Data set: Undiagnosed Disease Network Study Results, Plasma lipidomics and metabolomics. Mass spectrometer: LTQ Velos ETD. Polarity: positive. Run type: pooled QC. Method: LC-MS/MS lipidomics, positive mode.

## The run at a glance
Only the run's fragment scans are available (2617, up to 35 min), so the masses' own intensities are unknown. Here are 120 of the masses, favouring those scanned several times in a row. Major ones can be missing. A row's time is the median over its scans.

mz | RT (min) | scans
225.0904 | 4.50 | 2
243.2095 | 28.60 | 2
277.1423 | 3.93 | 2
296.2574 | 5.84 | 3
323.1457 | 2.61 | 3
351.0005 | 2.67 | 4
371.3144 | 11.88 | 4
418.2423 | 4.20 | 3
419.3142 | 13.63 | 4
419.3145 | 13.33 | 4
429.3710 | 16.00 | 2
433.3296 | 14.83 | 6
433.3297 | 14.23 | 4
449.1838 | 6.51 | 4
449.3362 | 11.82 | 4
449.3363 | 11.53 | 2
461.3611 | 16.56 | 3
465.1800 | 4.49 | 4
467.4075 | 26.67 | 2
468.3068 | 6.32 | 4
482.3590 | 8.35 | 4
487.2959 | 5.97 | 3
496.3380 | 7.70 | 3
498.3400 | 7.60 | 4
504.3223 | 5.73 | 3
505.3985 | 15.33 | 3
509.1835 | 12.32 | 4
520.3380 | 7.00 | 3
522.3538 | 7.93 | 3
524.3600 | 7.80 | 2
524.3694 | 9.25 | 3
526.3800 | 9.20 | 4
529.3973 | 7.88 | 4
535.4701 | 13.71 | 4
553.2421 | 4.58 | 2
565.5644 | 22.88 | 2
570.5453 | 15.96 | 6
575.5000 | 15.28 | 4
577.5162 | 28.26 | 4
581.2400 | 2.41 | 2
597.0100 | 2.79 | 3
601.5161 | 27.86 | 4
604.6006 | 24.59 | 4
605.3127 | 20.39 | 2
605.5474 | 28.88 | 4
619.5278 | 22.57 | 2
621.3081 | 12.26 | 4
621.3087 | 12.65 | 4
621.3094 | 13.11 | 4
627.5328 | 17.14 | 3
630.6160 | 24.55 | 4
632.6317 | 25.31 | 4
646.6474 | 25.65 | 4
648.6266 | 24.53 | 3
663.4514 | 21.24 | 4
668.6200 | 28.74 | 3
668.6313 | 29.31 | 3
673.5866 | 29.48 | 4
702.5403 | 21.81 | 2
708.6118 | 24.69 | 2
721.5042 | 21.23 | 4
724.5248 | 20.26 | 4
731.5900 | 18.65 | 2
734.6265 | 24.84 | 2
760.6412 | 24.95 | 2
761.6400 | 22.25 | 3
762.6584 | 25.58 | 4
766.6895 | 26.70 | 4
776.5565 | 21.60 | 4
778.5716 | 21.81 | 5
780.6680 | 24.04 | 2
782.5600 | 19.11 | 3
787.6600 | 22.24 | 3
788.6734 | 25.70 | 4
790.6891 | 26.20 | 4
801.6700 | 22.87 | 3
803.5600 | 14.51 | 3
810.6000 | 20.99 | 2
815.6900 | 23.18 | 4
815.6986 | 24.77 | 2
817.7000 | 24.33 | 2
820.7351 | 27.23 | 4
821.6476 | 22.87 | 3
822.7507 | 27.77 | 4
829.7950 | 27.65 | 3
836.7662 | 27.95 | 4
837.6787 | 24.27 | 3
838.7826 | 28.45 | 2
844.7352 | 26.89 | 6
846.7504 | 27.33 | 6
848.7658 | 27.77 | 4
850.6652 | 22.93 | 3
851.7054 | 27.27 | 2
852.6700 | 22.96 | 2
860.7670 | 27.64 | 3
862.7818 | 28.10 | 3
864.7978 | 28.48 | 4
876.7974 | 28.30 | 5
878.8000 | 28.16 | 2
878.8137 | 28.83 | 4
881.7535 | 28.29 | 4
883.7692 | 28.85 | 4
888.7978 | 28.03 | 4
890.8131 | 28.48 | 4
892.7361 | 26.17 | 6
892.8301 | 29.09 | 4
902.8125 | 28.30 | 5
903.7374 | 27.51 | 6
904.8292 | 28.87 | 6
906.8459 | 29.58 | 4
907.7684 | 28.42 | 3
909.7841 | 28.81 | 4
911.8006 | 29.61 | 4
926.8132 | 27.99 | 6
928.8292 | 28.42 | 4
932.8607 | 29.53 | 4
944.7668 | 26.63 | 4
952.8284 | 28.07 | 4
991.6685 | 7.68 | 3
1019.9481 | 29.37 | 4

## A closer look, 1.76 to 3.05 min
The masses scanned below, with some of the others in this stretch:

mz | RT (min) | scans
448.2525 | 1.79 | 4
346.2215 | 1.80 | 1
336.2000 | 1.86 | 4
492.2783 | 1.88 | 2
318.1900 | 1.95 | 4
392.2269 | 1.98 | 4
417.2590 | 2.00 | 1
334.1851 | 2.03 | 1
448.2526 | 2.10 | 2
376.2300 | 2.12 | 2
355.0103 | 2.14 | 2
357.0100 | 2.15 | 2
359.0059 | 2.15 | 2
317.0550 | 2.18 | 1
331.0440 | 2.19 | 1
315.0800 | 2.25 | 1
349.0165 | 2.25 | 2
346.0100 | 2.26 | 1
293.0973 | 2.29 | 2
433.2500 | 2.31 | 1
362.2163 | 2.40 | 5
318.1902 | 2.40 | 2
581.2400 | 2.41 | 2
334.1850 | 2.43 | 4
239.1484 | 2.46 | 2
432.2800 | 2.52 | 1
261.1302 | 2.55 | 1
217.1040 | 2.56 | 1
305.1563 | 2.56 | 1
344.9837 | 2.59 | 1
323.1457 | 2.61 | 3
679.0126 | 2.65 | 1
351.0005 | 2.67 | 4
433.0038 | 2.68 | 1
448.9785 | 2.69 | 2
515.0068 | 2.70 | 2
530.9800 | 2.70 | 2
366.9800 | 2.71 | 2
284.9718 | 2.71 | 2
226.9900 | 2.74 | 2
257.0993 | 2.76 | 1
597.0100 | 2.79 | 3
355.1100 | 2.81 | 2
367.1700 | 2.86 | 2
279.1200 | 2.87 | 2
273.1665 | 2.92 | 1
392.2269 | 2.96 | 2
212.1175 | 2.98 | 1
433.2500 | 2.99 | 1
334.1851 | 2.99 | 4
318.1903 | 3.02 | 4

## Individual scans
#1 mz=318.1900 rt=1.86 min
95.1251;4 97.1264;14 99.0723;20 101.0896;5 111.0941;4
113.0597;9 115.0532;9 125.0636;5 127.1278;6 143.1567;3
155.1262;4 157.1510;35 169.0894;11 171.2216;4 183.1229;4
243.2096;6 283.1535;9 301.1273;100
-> Composition C15H28NO6+; not identified further. A better scan would help confirm this. Much of the strong signal is not assigned to this ion.

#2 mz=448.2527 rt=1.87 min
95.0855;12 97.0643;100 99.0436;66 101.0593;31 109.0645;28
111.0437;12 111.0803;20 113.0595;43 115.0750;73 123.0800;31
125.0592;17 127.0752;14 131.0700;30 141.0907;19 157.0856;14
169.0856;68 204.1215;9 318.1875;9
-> Best ion formula, uncertain: C21H38NO9+.
Annotated peaks:
95.0855 C7H11+
97.0643 C6H9O+
99.0436 C5H7O2+
101.0593 C5H9O2+
109.0645 C7H9O+
111.0437 C6H7O2+
111.0803 C7H11O+
113.0595 C6H9O2+
115.0750 C6H11O2+
123.0800 C8H11O+
125.0592 C7H9O2+
127.0752 C7H11O2+
131.0700 C6H11O3+
141.0907 C8H13O2+
157.0856 C8H13O3+
169.0856 C9H13O3+
204.1215 C9H18NO4+

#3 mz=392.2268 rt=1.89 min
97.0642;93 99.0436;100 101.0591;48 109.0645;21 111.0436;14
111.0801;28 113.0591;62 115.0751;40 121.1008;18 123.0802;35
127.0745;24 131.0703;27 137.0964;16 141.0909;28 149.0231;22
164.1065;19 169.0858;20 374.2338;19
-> Best ion formula, uncertain: C18H34NO8+.
Annotated peaks:
97.0642 C6H9O+
99.0436 C5H7O2+
101.0591 C5H9O2+
109.0645 C7H9O+
111.0436 C6H7O2+
111.0801 C7H11O+
113.0591 C6H9O2+
115.0751 C6H11O2+
121.1008 C9H13+
123.0802 C8H11O+
127.0745 C7H11O2+
131.0703 C6H11O3+
137.0964 C9H13O+
141.0909 C8H13O2+
149.0231 C8H5O3+
164.1065 C10H14NO+
169.0858 C9H13O3+

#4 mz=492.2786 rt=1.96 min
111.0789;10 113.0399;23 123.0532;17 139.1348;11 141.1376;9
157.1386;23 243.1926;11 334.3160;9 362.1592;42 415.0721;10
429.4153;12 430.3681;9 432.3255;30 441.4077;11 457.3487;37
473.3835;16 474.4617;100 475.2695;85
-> Composition C23H42NO10+; not identified further. A better scan would help confirm this. Much of the strong signal is not assigned to this ion.

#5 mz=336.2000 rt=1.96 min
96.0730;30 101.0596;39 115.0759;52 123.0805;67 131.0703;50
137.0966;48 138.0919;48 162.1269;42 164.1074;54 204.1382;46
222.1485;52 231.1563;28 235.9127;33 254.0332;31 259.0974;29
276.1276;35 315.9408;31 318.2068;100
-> Best ion formula, uncertain: C15H30NO7+. This ion alone may not settle the call.
Annotated peaks:
101.0596 C5H9O2+
115.0759 C6H11O2+
123.0805 C8H11O+
131.0703 C6H11O3+
137.0966 C9H13O+
138.0919 C8H12NO+
162.1269 C11H16N+
164.1074 C10H14NO+
204.1382 C13H18NO+
222.1485 C13H20NO2+

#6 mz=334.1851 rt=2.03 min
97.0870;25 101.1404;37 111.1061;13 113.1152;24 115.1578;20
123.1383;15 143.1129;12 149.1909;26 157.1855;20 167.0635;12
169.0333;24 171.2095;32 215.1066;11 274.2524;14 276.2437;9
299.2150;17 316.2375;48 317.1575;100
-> Composition C15H28NO7+; not identified further. A better scan would help confirm this. Much of the strong signal is not assigned to this ion.

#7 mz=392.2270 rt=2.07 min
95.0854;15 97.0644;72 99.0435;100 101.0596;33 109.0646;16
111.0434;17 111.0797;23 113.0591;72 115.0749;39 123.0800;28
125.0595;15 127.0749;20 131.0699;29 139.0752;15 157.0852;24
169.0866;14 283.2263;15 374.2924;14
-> Best ion formula, uncertain: C18H34NO8+.
Annotated peaks:
95.0854 C7H11+
97.0644 C6H9O+
99.0435 C5H7O2+
101.0596 C5H9O2+
109.0646 C7H9O+
111.0434 C6H7O2+
111.0797 C7H11O+
113.0591 C6H9O2+
115.0749 C6H11O2+
123.0800 C8H11O+
125.0595 C7H9O2+
127.0749 C7H11O2+
131.0699 C6H11O3+
139.0752 C8H11O2+
157.0852 C8H13O3+
283.2263 C17H31O3+

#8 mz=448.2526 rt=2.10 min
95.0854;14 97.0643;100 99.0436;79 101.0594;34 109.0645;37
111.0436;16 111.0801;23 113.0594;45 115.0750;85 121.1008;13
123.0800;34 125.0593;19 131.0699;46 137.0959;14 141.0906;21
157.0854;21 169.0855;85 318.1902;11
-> Best ion formula, uncertain: C21H38NO9+.
Annotated peaks:
95.0854 C7H11+
97.0643 C6H9O+
99.0436 C5H7O2+
101.0594 C5H9O2+
109.0645 C7H9O+
111.0436 C6H7O2+
111.0801 C7H11O+
113.0594 C6H9O2+
115.0750 C6H11O2+
121.1008 C9H13+
123.0800 C8H11O+
125.0593 C7H9O2+
131.0699 C6H11O3+
137.0959 C9H13O+
141.0906 C8H13O2+
157.0854 C8H13O3+
169.0855 C9H13O3+
318.1902 C15H28NO6+

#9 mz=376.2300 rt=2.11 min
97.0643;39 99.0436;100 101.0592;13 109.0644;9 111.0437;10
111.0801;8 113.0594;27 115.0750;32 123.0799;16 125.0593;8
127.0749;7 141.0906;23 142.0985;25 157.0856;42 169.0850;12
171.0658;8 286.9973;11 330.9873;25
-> Formula candidates: C16H35NNaO7+ 0.73. If right, neutral C16H35NO7, [M+Na]+. Under C16H35NNaO7+: assigned ions: 169.0850 C9H13O3+, 157.0856 C8H13O3+, 141.0906 C8H13O2+, 127.0749 C7H11O2+, 125.0593 C7H9O2+, 123.0799 C8H11O+, 115.0750 C6H11O2+, 113.0594 C6H9O2+, 111.0801 C7H11O+, 111.0437 C6H7O2+, 109.0644 C7H9O+, 101.0592 C5H9O2+, 99.0436 C5H7O2+, 97.0643 C6H9O+.

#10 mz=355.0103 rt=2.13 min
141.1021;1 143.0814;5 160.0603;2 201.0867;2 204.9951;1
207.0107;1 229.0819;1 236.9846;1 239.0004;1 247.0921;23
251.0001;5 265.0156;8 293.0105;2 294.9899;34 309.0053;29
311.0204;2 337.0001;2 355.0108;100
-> Precursor loses CH2O2 to 309.0053, C2H4O2 to 294.9899. By mass alone: 143.0814 C6H11N2O2+.

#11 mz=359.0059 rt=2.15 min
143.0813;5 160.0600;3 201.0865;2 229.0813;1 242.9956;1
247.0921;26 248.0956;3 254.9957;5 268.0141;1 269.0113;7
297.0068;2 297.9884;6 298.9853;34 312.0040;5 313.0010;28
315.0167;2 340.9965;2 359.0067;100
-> Precursor loses CH2O2 to 313.0010, C2H4O2 to 298.9853. By mass alone: 143.0813 C6H11N2O2+.

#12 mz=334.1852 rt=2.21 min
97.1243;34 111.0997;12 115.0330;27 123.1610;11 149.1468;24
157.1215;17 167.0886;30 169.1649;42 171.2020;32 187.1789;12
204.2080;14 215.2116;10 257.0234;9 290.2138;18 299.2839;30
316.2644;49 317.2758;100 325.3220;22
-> Composition C15H28NO7+; not identified further. A better scan would help confirm this. Much of the strong signal is not assigned to this ion.

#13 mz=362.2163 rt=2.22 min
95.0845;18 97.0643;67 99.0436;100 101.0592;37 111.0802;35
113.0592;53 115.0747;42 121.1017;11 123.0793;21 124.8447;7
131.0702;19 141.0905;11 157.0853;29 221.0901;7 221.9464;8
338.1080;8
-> C17H32NO7+; most likely C17H28O7 as [M+NH4]+. No structure assigned.
Annotated peaks:
95.0845 C7H11+
97.0643 C6H9O+
99.0436 C5H7O2+
101.0592 C5H9O2+
111.0802 C7H11O+
113.0592 C6H9O2+
115.0747 C6H11O2+
121.1017 C9H13+
123.0793 C8H11O+
131.0702 C6H11O3+
141.0905 C8H13O2+
157.0853 C8H13O3+

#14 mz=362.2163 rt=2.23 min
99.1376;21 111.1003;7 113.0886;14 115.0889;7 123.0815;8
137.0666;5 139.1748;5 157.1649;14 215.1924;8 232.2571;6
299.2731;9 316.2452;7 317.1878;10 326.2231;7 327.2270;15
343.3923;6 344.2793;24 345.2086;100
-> Composition C17H32NO7+; not identified further. A better scan would help confirm this. Much of the strong signal is not assigned to this ion.

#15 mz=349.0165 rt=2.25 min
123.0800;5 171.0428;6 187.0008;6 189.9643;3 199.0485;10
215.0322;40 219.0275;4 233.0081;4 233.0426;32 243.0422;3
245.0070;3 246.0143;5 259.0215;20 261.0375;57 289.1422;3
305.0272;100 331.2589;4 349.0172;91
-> Formula candidates: C9H10N4O9P+ 0.21. Precursor loses CO2 to 305.0272.

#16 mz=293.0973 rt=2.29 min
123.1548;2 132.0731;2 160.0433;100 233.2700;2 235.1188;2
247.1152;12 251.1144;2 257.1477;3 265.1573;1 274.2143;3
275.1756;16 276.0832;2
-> Composition C10H17N2O8+; not identified further. A better scan would help confirm this. Much of the strong signal is not assigned to this ion.

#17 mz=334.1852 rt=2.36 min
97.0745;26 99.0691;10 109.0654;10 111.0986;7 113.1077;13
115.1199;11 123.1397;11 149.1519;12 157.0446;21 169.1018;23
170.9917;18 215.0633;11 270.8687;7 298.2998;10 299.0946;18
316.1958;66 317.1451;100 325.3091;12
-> Best ion formula, uncertain: C15H28NO7+. A better scan would help confirm this.

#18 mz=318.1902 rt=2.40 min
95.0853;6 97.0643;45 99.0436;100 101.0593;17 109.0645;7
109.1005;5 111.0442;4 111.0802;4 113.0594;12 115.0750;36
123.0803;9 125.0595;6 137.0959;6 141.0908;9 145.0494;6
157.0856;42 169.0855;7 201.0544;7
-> C15H28NO6+; most likely C15H24O6 as [M+NH4]+. No structure assigned.
Annotated peaks:
95.0853 C7H11+
97.0643 C6H9O+
99.0436 C5H7O2+
101.0593 C5H9O2+
109.0645 C7H9O+
109.1005 C8H13+
111.0802 C7H11O+
113.0594 C6H9O2+
115.0750 C6H11O2+
123.0803 C8H11O+
125.0595 C7H9O2+
137.0959 C9H13O+
141.0908 C8H13O2+
145.0494 C6H9O4+
157.0856 C8H13O3+
169.0855 C9H13O3+
Chance of each structure for C15H24O6 [M+NH4]+:
CC=COC1C(C2COC(C)(C)O2)OC2OC(C)(C)OC21: 0.11
something else: 0.89

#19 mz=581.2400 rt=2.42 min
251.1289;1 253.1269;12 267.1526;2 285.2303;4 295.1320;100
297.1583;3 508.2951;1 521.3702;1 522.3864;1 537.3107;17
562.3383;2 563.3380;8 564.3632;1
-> Best ion formula, uncertain: C33H33N4O6+. A better scan would help confirm this.
Annotated peaks:
295.1320 C19H19O3+

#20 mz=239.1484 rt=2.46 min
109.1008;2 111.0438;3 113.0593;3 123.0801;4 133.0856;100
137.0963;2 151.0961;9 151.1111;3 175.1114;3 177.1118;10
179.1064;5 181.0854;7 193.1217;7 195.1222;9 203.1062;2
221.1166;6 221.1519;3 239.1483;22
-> [M+H]+ of C10H22O6, probably pentaethylene glycol, OCCOCCOCCOCCOCCO.
Annotated peaks:
123.0801 C8H11O+
133.0856 C6H13O3+ (piece *CCOCCOCCO)
151.0961 C6H15O4+ (piece *OCCOCCOCCO)
177.1118 C8H17O4+ (piece *CCOCCOCCOCCO)
195.1222 C8H19O5+
239.1483 C10H23O6+ (precursor)
Chance of each structure for C10H22O6 [M+H]+:
pentaethylene glycol, OCCOCCOCCOCCOCCO: 0.89
something else: 0.11

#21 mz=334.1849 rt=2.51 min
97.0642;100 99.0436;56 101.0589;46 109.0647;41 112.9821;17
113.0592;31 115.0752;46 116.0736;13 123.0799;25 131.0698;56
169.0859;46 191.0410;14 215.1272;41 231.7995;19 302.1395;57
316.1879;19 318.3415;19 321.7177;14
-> Best ion formula, uncertain: C15H28NO7+. The call may need more than this one scan.
Annotated peaks:
97.0642 C6H9O+
99.0436 C5H7O2+
101.0589 C5H9O2+
109.0647 C7H9O+
113.0592 C6H9O2+
115.0752 C6H11O2+
123.0799 C8H11O+
131.0698 C6H11O3+
169.0859 C9H13O3+
215.1272 C11H19O4+

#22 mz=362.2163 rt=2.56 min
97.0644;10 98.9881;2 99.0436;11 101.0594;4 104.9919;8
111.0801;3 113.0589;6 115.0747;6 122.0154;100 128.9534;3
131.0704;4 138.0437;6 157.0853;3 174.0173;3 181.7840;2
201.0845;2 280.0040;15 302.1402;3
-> C17H32NO7+; most likely C17H28O7 as [M+NH4]+. No structure assigned. A better scan would help confirm this.
Annotated peaks:
97.0644 C6H9O+
99.0436 C5H7O2+
113.0589 C6H9O2+
115.0747 C6H11O2+

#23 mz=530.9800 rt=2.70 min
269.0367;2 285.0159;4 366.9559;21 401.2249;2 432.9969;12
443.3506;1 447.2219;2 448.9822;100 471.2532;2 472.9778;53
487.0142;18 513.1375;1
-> Likely inorganic or metal-containing ion. A better scan would help confirm this.

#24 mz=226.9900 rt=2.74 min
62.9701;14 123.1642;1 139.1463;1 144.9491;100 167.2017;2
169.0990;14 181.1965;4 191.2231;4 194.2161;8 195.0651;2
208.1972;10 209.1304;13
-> Likely inorganic or metal-containing ion. A better scan would help confirm this.

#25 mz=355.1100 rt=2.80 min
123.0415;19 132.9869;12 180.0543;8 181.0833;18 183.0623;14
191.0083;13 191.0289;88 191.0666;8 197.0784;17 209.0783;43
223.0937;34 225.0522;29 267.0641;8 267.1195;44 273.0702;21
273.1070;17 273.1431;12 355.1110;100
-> Formula candidates: C13H20N2NaO8+ 0.39.

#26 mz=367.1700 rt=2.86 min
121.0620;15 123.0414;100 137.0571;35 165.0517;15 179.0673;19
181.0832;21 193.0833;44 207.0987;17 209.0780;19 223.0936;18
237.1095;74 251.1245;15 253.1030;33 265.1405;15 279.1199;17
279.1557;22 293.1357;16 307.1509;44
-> Formula candidates: C17H28NaO7+ 0.28.

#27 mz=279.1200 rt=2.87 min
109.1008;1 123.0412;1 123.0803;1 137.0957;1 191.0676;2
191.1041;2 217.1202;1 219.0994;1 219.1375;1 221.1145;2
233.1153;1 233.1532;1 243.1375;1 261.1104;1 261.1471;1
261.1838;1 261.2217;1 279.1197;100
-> Precursor loses H2O to 261.1104, CH2O2 to 233.1153, C2H4O2 to 219.0994. By mass alone: 137.0957 C9H13O+, 123.0803 C8H11O+, 109.1008 C8H13+.

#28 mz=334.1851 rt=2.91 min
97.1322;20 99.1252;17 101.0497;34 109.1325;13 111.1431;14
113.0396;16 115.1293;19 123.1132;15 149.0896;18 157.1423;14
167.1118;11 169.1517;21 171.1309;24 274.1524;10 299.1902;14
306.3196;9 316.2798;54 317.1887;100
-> Composition C15H28NO7+; not identified further. A better scan would help confirm this. Much of the strong signal is not assigned to this ion.

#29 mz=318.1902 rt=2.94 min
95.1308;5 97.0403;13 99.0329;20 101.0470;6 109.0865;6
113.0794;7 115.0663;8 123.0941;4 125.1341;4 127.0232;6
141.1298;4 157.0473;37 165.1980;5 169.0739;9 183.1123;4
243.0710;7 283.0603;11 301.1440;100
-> Composition C15H28NO6+; not identified further. A better scan would help confirm this. Much of the strong signal is not assigned to this ion.

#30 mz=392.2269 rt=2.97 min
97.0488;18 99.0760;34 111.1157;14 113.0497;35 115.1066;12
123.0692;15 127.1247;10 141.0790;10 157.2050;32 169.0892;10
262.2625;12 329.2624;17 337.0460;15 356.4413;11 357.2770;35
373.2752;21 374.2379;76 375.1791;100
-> Best ion formula, uncertain: C19H30N5O4+. A better scan would help confirm this. Much of the strong signal is not assigned to this ion.

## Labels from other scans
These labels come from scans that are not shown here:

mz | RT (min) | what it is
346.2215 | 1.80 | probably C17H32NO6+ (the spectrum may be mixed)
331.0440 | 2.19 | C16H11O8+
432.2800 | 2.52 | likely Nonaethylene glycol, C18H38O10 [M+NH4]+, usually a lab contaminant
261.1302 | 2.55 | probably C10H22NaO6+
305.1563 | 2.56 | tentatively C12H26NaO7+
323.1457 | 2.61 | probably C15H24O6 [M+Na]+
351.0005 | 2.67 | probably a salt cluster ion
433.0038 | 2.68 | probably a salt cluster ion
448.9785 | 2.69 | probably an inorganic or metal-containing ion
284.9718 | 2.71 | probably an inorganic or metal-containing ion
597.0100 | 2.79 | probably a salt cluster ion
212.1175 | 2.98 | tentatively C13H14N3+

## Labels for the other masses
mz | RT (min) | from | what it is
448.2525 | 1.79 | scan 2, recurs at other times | tentatively C21H38NO9+ (perhaps background, or a peak's tail)
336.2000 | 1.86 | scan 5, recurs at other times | tentatively C15H30NO7+ (perhaps background, or a peak's tail)
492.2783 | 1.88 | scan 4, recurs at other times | probably C23H42NO10+ (the spectrum may be mixed) (perhaps background, or a peak's tail)
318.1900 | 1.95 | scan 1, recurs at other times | probably C15H28NO6+ (the spectrum may be mixed) (perhaps background, or a peak's tail)
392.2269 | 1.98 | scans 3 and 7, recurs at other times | tentatively C18H34NO8+ (perhaps background, or a peak's tail)
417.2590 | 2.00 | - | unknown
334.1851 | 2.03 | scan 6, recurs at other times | probably C15H28NO7+ (the spectrum may be mixed) (perhaps background, or a peak's tail)
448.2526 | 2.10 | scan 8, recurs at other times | tentatively C21H38NO9+ (perhaps background, or a peak's tail)
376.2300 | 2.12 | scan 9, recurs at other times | unknown (perhaps background, or a peak's tail)
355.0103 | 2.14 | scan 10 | unknown
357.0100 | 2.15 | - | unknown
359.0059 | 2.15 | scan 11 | unknown
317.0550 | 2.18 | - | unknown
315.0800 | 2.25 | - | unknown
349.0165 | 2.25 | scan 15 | unknown
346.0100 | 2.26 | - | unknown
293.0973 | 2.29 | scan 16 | probably C10H17N2O8+ (the spectrum may be mixed)
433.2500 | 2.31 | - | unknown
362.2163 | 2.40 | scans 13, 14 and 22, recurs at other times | probably C17H28O7 [M+NH4]+ (perhaps background, or a peak's tail)
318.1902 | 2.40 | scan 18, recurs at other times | probably C15H24O6 [M+NH4]+ (perhaps background, or a peak's tail)
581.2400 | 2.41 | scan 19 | tentatively C33H33N4O6+
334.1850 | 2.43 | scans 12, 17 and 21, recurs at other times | probably C15H28NO7+ (the spectrum may be mixed) (perhaps background, or a peak's tail)
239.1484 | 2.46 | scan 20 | likely pentaethylene glycol, C10H22O6 [M+H]+, usually a lab contaminant
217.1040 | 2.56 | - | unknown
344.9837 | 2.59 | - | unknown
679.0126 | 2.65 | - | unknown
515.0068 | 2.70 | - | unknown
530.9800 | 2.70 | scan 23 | probably an inorganic or metal-containing ion
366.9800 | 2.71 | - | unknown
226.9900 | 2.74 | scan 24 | probably an inorganic or metal-containing ion
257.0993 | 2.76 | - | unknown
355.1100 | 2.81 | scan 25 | unknown
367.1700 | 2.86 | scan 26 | unknown
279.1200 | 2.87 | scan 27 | unknown
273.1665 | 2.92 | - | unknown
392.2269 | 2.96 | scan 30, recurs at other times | tentatively C19H30N5O4+ (the spectrum may be mixed) (perhaps background, or a peak's tail)
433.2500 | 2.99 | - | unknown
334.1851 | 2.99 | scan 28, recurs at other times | probably C15H28NO7+ (the spectrum may be mixed) (perhaps background, or a peak's tail)
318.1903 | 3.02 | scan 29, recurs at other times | probably C15H28NO6+ (the spectrum may be mixed) (perhaps background, or a peak's tail)